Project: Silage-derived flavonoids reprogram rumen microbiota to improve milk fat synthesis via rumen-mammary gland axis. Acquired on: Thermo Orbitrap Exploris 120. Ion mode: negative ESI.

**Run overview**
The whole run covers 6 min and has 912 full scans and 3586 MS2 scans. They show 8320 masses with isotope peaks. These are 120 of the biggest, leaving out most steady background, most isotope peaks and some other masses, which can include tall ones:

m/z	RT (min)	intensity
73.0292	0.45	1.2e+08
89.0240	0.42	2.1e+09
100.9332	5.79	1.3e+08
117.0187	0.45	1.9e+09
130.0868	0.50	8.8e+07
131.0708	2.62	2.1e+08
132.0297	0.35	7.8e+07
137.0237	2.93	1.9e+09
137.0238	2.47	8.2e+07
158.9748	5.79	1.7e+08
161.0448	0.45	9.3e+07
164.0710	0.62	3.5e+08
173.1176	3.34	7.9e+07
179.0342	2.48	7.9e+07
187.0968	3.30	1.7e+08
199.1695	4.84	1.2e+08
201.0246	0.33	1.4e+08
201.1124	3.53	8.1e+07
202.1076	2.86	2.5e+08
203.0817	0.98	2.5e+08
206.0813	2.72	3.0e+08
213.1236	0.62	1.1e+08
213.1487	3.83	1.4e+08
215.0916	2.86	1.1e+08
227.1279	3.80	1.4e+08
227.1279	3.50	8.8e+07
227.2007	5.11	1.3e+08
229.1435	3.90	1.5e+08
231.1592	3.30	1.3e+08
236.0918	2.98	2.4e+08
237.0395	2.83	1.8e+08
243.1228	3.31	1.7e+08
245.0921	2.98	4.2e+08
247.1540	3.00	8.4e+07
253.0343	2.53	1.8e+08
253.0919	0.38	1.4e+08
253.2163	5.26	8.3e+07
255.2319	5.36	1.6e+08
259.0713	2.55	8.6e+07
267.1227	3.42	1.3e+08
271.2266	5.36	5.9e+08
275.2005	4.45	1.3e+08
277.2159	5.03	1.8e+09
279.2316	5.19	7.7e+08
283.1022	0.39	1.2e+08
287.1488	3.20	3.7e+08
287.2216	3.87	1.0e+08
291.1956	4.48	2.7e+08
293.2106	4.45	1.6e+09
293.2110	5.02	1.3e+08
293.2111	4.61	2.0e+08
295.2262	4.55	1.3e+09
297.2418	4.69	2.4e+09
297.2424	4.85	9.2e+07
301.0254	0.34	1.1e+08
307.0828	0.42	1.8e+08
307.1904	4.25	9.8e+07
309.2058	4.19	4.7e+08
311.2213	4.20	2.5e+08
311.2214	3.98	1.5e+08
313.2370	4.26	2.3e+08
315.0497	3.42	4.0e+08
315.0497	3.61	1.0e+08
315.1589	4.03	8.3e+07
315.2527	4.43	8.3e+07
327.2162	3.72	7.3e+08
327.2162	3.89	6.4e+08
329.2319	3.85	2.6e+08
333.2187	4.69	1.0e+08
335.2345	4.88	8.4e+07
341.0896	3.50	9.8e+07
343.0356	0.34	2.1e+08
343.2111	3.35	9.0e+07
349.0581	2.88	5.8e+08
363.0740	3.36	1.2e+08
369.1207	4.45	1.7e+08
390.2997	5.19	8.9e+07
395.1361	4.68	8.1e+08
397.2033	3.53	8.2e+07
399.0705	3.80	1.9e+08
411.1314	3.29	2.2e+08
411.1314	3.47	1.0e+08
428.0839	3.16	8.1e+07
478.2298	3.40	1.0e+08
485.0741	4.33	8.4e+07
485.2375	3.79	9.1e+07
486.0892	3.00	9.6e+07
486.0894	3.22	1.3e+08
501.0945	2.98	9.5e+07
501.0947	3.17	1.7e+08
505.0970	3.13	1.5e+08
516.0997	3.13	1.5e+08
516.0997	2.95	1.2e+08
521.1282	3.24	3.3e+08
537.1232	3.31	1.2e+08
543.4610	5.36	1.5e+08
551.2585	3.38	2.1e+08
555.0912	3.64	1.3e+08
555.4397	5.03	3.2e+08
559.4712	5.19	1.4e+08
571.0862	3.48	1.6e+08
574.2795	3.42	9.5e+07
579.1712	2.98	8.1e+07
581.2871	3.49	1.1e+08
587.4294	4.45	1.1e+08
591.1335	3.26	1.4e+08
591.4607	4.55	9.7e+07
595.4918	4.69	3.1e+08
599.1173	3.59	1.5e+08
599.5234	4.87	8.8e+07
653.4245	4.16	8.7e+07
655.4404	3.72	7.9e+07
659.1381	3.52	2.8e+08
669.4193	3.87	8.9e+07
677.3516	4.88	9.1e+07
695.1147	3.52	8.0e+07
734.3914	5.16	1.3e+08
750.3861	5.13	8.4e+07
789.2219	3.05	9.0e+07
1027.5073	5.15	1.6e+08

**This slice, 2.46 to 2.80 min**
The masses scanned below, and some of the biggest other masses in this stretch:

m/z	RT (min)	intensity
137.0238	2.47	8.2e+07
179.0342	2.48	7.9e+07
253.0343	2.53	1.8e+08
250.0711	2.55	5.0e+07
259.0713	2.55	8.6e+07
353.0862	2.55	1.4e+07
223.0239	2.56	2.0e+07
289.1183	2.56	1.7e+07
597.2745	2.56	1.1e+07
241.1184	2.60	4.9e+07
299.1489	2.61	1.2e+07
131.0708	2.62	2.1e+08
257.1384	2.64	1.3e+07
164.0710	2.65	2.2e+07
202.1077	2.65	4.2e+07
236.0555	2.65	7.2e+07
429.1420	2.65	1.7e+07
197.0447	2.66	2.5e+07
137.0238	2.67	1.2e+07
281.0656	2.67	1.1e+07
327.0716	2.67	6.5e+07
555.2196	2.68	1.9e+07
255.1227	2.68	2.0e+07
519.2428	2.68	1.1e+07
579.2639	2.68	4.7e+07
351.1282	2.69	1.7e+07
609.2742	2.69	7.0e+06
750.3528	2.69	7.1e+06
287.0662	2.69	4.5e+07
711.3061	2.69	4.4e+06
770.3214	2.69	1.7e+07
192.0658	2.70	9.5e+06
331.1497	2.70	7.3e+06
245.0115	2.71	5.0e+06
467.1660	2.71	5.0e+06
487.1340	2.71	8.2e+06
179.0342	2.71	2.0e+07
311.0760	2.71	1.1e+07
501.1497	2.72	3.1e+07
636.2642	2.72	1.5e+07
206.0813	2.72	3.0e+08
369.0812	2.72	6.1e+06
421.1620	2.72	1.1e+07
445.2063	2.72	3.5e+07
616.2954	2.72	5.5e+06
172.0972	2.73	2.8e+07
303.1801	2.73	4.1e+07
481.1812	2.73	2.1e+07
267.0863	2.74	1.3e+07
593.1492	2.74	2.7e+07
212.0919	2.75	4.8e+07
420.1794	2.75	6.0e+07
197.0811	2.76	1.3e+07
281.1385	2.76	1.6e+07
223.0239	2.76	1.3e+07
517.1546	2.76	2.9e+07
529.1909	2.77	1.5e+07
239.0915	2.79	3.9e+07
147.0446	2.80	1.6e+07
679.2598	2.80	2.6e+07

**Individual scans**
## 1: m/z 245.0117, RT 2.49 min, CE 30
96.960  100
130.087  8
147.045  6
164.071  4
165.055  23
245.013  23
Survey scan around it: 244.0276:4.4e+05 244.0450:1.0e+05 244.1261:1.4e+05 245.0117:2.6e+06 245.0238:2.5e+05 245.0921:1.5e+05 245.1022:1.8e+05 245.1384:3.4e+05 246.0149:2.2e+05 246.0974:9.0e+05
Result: Likely formula C9H10O6S ([M-H]-, ion C9H9O6S-).
Annotated peaks: 96.960: HO4S- | 147.045: C9H7O2- loss of H2O4S | 165.055: C9H9O3- loss of SO3 | 245.013: C9H9O6S- precursor

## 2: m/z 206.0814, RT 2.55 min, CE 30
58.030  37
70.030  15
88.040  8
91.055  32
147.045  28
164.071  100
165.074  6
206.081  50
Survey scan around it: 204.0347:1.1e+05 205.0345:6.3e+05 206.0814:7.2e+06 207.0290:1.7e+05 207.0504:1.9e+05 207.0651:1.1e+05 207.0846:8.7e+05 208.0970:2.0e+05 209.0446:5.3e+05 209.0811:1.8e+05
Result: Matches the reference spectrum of N-acetylphenylalanine. Formula C11H13NO3, ion [M-H]-, structure CC(=O)NC(Cc1ccccc1)C(=O)O. No standard was run, so an isomer is possible. Belongs to Organic acids and derivatives > Carboxylic acids and derivatives.
Annotated peaks: 58.030: C2H4NO- | 70.030: C3H4NO- | 91.055: C7H7- from *Cc1ccccc1 | 147.045: C9H7O2- from *C(Cc1ccccc1)C(=O)O | 164.071: C9H10NO2- loss of C2H2O | 206.081: C11H12NO3- precursor

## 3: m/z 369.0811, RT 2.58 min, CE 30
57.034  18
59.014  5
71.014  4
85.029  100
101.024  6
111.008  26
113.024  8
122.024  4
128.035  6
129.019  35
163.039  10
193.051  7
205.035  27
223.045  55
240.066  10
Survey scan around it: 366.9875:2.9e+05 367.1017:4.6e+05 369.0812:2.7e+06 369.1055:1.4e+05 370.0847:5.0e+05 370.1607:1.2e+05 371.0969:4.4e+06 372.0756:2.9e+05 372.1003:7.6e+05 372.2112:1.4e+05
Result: Likely formula C16H18O10 ([M-H]-, ion C16H17O10-).
Candidates for C16H18O10 [M-H]-, with the chance of each: COC(C(O)C(=O)O)C(O)C(OC(=O)C=Cc1ccc(O)cc1)C(=O)O (in silico): 0.09 | COC(C(OC(=O)C=Cc1ccc(O)cc1)C(=O)O)C(O)C(O)C(=O)O (in silico): 0.04 | something else: 0.87
Annotated peaks: 57.034: C3H5O- | 59.014: C2H3O2- | 71.014: C3H3O2- | 85.029: C4H5O2- | 101.024: C4H5O3- | 111.008: C5H3O3- | 113.024: C5H5O3- | 129.019: C5H5O4- | 163.039: C9H7O3- | 193.051: C10H9O4- | 205.035: C7H9O7- | 223.045: C7H11O8-

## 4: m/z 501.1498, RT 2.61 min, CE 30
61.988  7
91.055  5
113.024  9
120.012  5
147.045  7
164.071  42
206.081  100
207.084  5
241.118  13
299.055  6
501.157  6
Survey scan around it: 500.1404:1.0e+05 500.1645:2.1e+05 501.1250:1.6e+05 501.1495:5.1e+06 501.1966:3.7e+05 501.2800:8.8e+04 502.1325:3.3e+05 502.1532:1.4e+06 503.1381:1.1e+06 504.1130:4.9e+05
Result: Ion formula C24H25N2O10-; adduct and structure open.
Annotated peaks: 91.055: C7H7- | 113.024: C5H5O3- | 147.045: C9H7O2- | 164.071: C9H10NO2- | 206.081: C11H12NO3- | 241.118: C11H17N2O4- | 299.055: C16H11O6-

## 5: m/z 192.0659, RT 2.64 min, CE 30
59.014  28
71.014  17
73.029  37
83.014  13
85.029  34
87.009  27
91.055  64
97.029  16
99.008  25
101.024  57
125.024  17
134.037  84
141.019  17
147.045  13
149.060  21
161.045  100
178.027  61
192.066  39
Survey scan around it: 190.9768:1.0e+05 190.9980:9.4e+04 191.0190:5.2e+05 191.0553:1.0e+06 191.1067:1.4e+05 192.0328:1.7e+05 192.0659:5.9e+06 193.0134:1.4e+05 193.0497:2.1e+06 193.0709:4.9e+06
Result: Mass differences fit HNCO to 149.060, CH3NO to 147.045. Small ions: 125.024 C6H5O3-, 101.024 C4H5O3-, 99.008 C4H3O3-, 97.029 C5H5O2-, 91.055 C7H7-, 87.009 C3H3O3-, 85.029 C4H5O2-, 83.014 C4H3O2-, 73.029 C3H5O2-, 71.014 C3H3O2-, 59.014 C2H3O2-.

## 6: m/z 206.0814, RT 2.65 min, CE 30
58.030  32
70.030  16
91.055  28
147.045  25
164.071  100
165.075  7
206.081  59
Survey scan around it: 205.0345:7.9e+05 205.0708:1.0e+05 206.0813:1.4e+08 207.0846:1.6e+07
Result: Neutral formula C11H13NO3 ([M-H]-); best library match N-acetylphenylalanine, SMILES CC(=O)NC(Cc1ccccc1)C(=O)O. Belongs to Organic acids and derivatives / Carboxylic acids and derivatives.
Annotated peaks: 58.030: C2H4NO- | 70.030: C3H4NO- | 91.055: C7H7- from *Cc1ccccc1 | 147.045: C9H7O2- from *C(Cc1ccccc1)C(=O)O | 164.071: C9H10NO2- loss of C2H2O | 206.081: C11H12NO3- precursor

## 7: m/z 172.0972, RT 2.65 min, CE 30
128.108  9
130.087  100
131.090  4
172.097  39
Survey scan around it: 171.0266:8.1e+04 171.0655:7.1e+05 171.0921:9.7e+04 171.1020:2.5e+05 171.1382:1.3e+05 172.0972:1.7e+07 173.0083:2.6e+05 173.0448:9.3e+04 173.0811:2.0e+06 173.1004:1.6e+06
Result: [M-H]- of C8H15NO3; a weak lead is N-acetyl-l-leucine, CC(=O)NC(CC(C)C)C(=O)O or something close to it. Class: Carboxylic acids and derivatives.
Annotated peaks: 128.108: C7H14NO- loss of CO2 | 130.087: C6H12NO2- loss of C2H2O | 172.097: C8H14NO3- precursor

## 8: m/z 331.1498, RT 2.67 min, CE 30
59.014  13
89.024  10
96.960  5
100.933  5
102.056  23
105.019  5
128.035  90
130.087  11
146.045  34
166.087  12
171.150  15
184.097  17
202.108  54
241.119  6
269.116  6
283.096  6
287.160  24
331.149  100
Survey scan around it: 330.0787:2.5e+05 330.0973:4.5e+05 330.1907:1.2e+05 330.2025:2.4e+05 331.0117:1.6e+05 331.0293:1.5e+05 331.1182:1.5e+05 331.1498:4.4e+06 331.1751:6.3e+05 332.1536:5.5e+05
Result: Ion formula C14H23N2O7-; adduct and structure open.
Annotated peaks: 59.014: C2H3O2- | 89.024: C3H5O3- | 102.056: C4H8NO2- | 105.019: C3H5O4- | 128.035: C5H6NO3- | 130.087: C6H12NO2- | 146.045: C5H8NO4- | 166.087: C9H12NO2- | 171.150: C9H19N2O- | 184.097: C9H14NO3- | 202.108: C9H16NO4- | 241.119: C11H17N2O4- loss of C3H6O3 | 287.160: C13H23N2O5- loss of CO2 | 331.149: C14H23N2O7- precursor

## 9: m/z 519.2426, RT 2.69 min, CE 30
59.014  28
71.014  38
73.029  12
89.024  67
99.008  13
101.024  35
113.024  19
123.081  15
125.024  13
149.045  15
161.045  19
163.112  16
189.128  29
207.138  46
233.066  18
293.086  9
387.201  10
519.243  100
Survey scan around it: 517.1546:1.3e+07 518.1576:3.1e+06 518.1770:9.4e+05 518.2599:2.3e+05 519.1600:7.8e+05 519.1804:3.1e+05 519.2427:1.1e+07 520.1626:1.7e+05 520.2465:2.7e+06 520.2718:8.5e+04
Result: Ion formula C24H39O12-; adduct and structure open.
Annotated peaks: 59.014: C2H3O2- | 71.014: C3H3O2- | 73.029: C3H5O2- | 89.024: C3H5O3- | 99.008: C4H3O3- | 101.024: C4H5O3- | 113.024: C5H5O3- | 123.081: C8H11O- | 125.024: C6H5O3- | 149.045: C5H9O5- | 161.045: C6H9O5- | 163.112: C11H15O- | 189.128: C13H17O- | 207.138: C13H19O2- | 233.066: C9H13O7- | 293.086: C11H17O9- | 387.201: C19H31O8- | 519.243: C24H39O12- precursor

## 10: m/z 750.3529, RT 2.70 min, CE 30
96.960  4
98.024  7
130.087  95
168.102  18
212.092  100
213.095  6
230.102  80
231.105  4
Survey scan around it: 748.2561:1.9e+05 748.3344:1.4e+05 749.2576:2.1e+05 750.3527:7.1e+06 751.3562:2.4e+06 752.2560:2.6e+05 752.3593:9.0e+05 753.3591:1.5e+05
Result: Tentative formulas, best first: C35H60NO12S2- 0.09. Small ions: 130.087 C6H12NO2-, 98.024 C4H4NO2-.

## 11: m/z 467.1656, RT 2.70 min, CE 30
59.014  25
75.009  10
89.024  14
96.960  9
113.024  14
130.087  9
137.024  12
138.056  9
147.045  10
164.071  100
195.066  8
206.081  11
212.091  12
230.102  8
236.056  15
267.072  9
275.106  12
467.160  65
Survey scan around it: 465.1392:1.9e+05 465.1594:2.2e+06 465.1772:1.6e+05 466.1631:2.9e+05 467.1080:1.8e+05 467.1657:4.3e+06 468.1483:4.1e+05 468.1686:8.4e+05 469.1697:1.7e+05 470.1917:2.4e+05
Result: Small ions: 138.056 C7H8NO2-, 113.024 C5H5O3-, 89.024 C3H5O3-, 75.009 C2H3O3-, 59.014 C2H3O2-.

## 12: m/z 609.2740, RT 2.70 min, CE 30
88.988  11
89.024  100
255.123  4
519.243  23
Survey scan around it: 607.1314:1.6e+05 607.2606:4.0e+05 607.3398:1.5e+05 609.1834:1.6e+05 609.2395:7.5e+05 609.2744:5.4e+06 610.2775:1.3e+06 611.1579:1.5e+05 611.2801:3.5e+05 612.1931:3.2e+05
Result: Ion formula C27H45O15-; adduct and structure open.
Annotated peaks: 88.988: C2HO4- | 89.024: C3H5O3- | 255.123: C13H19O5- | 519.243: C24H39O12- loss of C3H6O3

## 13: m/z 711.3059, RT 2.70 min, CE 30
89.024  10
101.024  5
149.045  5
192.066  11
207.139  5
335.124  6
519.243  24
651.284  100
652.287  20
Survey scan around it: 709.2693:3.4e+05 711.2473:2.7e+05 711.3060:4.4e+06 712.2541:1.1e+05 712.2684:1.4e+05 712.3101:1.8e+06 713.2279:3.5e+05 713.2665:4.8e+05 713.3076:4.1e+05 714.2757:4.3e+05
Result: Precursor ion composition C31H42F3N8O8-; no structure assigned.
Annotated peaks: 89.024: C3H5O3- | 101.024: C4H5O3- | 149.045: C5H9O5- | 192.066: C10H10NO3- | 651.284: C29H38F3N8O6- loss of C2H4O2

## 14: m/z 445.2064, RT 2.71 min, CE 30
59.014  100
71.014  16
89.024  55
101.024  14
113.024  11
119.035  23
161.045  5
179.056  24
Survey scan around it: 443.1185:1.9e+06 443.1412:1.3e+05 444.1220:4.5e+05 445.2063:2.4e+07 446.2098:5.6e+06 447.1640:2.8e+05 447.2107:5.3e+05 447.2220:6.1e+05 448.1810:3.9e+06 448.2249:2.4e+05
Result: Likely formula C21H34O10 ([M-H]-, ion C21H33O10-). Class: Prenol lipids.
Candidates, with the chance of each: CC(C=CC1(O)C(C)(C)CC(OC2OC(CO)C(O)C(O)C2O)CC1(C)O)=CC(=O)O as [M-H]-: 0.05 | CC(=O)C=CC=C1C(C)(C)CC(OC2OC(CO)C(O)C(O)C2O)CC1(C)O as [M+HCOO]-: 0.04 | CC(=CCC(COC1OC(CO)C(O)C(O)C1O)C(C)C(=O)O)CC1CC(C)C(=O)O1 as [M-H]-: 0.03 | something else: 0.88
Annotated peaks: 59.014: C2H3O2- | 71.014: C3H3O2- | 89.024: C3H5O3- | 101.024: C4H5O3- | 113.024: C5H5O3- | 119.035: C4H7O4- | 161.045: C6H9O5- | 179.056: C6H11O6-

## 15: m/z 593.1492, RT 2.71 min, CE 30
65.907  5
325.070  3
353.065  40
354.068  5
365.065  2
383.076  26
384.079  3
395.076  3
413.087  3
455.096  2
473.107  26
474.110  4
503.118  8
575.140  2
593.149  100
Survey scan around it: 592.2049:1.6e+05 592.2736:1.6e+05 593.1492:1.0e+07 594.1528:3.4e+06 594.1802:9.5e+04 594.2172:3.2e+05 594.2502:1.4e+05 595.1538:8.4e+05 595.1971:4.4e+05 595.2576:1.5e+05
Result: Level 2: Vicenin 2 | C27H30O15 | [M-H]- | O=c1cc(-c2ccc(O)cc2)oc2c(C3OC(CO)C(O)C(O)C3O)c(O)c(C3OC(CO)C(O)C(O)C3O)c(O)c12. Compound class: Flavonoids.
Annotated peaks: 325.070: C18H13O6- | 353.065: C19H13O7- | 365.065: C20H13O7- | 383.076: C20H15O8- | 395.076: C21H15O8- | 413.087: C21H17O9- | 455.096: C23H19O10- | 473.107: C23H21O11- | 503.118: C24H23O12- loss of C3H6O3 | 575.140: C27H27O14- loss of H2O | 593.149: C27H29O15- precursor

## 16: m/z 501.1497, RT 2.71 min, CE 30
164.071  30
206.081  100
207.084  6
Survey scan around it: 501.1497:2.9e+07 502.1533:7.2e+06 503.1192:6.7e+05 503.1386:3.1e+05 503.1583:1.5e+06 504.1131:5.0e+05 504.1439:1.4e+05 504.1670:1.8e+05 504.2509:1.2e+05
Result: Ion formula C24H25N2O10-; adduct and structure open.
Annotated peaks: 164.071: C9H10NO2- | 206.081: C11H12NO3-

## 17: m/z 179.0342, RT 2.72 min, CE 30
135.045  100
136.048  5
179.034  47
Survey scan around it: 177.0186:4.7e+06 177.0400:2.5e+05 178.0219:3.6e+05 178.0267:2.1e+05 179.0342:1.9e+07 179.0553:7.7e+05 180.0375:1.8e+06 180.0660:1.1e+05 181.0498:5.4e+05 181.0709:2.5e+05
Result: Ion formula C9H7O4-; adduct and structure open. Class: Cinnamic acids and derivatives. May be an in-source fragment.
Annotated peaks: 135.045: C8H7O2- loss of CO2 | 179.034: C9H7O4- precursor

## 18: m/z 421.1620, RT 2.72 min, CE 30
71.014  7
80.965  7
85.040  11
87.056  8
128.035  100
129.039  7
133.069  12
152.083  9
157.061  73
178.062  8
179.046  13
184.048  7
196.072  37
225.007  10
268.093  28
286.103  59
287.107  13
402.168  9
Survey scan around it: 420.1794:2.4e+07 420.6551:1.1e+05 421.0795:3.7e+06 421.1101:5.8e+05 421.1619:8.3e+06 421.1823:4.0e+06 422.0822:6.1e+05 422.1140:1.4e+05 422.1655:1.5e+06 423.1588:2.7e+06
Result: Small ions: 157.061 C6H9N2O3-, 152.083 C7H10N3O-, 128.035 C5H6NO3-, 87.056 C3H7N2O-, 85.040 C3H5N2O-, 71.014 C3H3O2-. The spectrum may be mixed.

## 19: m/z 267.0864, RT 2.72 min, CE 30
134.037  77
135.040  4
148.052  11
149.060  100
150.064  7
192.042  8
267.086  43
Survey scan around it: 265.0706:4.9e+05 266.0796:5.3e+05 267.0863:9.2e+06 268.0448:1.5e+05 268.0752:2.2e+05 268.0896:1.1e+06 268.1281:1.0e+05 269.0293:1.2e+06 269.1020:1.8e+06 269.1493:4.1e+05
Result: [M-H]- of C13H16O6; best candidate, uncertain: COc1cc(C=CC(=O)O)ccc1OCC(O)CO. Class: Cinnamic acids and derivatives.
Candidates for C13H16O6 [M-H]-, with the chance of each: COc1cc(C=CC(=O)O)ccc1OCC(O)CO: 0.68 | 1-feruloyl-glycerol, COc1cc(C=CC(=O)OCC(O)CO)ccc1O: 0.03 | something else: 0.29
Annotated peaks: 134.037: C8H6O2-• | 148.052: C9H8O2-• | 149.060: C9H9O2- | 267.086: C13H15O6- precursor

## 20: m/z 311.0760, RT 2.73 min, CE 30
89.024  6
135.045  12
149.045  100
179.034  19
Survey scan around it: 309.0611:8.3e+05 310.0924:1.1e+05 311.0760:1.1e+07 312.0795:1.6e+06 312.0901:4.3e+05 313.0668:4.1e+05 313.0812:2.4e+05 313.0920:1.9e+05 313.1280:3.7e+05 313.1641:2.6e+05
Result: [M-H]- of C14H16O8; a weak lead is CC(O)(C(=O)O)C(O)COC(=O)C=Cc1ccc(O)c(O)c1 or something close to it. Class: Cinnamic acids and derivatives.
Annotated peaks: 89.024: C3H5O3- | 135.045: C8H7O2- | 149.045: C5H9O5- | 179.034: C9H7O4-

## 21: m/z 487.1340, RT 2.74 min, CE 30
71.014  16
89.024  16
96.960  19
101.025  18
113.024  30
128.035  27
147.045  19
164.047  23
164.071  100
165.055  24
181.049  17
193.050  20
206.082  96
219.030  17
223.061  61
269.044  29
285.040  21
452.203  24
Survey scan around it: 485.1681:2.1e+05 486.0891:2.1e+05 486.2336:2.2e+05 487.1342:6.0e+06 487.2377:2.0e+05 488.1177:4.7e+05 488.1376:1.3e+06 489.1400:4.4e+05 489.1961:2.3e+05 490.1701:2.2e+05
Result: Small ions: 113.024 C5H5O3-, 89.024 C3H5O3-, 71.014 C3H3O2-.

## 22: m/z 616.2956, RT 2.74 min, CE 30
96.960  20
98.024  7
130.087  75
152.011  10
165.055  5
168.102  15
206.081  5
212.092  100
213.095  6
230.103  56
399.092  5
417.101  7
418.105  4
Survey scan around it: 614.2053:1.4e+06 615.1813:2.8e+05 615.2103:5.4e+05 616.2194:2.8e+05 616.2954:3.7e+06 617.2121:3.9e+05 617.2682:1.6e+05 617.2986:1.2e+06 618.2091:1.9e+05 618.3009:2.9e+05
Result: Small ions: 168.102 C9H14NO2-, 130.087 C6H12NO2-, 98.024 C4H4NO2-.

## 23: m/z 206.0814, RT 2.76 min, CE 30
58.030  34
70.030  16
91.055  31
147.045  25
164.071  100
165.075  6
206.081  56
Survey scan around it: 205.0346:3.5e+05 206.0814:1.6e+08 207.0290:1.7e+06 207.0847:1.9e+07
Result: [M-H]- of N-acetylphenylalanine (C11H13NO3); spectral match. CC(=O)NC(Cc1ccccc1)C(=O)O. (Carboxylic acids and derivatives).
Annotated peaks: 58.030: C2H4NO- | 70.030: C3H4NO- | 91.055: C7H7- from *Cc1ccccc1 | 147.045: C9H7O2- from *C(Cc1ccccc1)C(=O)O | 164.071: C9H10NO2- loss of C2H2O | 206.081: C11H12NO3- precursor

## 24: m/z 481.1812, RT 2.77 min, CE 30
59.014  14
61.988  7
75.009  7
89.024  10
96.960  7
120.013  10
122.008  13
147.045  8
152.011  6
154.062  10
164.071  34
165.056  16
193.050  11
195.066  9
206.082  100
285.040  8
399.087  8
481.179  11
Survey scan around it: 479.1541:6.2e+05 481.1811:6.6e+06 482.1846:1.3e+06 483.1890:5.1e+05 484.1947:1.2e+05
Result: Appears at about the same time as scan 14, and together they fit one molecule, C21H34O10, as [M-H]- there and [M+Cl]- here. That would make the ion C21H34ClO10-.

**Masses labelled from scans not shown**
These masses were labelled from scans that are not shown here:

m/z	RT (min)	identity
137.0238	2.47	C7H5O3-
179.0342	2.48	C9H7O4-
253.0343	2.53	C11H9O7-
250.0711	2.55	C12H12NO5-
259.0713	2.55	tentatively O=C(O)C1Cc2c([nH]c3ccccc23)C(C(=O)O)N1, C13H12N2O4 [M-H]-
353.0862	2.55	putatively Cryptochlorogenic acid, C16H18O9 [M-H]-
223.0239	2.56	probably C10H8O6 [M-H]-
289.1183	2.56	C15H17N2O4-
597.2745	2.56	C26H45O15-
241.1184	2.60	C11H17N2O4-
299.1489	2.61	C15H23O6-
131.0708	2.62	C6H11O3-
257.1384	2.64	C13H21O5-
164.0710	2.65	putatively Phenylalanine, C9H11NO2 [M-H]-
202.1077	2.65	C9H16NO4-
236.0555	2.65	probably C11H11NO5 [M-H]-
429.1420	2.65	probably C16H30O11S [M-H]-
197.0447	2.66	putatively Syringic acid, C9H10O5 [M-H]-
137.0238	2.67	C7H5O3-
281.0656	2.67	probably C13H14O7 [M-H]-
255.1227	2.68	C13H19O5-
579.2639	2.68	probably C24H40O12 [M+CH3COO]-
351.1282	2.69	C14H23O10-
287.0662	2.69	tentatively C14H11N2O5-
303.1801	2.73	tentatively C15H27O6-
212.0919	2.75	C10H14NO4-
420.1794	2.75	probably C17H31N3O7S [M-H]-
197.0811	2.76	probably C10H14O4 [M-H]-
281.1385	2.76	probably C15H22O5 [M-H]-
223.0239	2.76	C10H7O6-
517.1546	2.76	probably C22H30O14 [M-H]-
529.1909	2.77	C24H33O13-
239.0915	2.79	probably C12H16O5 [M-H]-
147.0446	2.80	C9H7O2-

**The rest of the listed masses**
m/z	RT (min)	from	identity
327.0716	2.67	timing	probably [M+HCOO]- of the molecule that gives 281.0656 (C13H14O7)
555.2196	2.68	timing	probably [M+Cl]- of the molecule that gives 579.2639 (C24H40O12)
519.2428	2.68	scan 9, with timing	probably [M-H]- of the molecule that gives 579.2639 (C24H40O12)
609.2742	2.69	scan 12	C27H45O15-
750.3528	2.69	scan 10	not assigned
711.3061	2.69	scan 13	C31H42F3N8O8-
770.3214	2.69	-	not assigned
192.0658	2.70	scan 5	not assigned
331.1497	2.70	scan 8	C14H23N2O7-
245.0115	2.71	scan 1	probably C9H10O6S [M-H]-
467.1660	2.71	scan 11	not assigned
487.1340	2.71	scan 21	not assigned
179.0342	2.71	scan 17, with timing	C9H7O4-, probably an in-source fragment of the molecule that gives 311.0760 (tentatively CC(O)(C(=O)O)C(O)COC(=O)C=Cc1ccc(O)c(O)c1 or an isomer)
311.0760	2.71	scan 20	tentatively CC(O)(C(=O)O)C(O)COC(=O)C=Cc1ccc(O)c(O)c1 or an isomer, C14H16O8 [M-H]-
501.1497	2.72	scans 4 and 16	C24H25N2O10-
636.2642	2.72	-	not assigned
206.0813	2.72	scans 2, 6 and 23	putatively N-acetylphenylalanine, C11H13NO3 [M-H]-
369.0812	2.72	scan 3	probably C16H18O10 [M-H]-
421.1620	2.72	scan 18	not assigned
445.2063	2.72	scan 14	probably C21H34O10 [M-H]-
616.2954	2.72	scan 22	not assigned
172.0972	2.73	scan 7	tentatively N-acetyl-l-leucine or an isomer, C8H15NO3 [M-H]-
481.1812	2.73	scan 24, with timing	probably [M+Cl]- of the molecule that gives 445.2063 (C21H34O10)
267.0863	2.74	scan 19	tentatively COc1cc(C=CC(=O)O)ccc1OCC(O)CO, C13H16O6 [M-H]-
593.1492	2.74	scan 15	putatively Vicenin 2, C27H30O15 [M-H]-
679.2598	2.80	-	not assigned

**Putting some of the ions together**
- At 2.67 min, 2 masses probably come from one molecule, C13H14O7: 281.0656 [M-H]- and 327.0716 [M+HCOO]-.
- At 2.68 min, 3 masses probably come from one molecule, C24H40O12: 579.2639 [M+CH3COO]-, 519.2428 [M-H]- and 555.2196 [M+Cl]-.
- At 2.71 min, 2 masses probably come from one molecule, tentatively CC(O)(C(=O)O)C(O)COC(=O)C=Cc1ccc(O)c(O)c1 or an isomer (C14H16O8): 311.0760 [M-H]- and 179.0342 fragment.
- At 2.72 min, 2 masses probably come from one molecule, C21H34O10: 445.2063 [M-H]- and 481.1812 [M+Cl]-.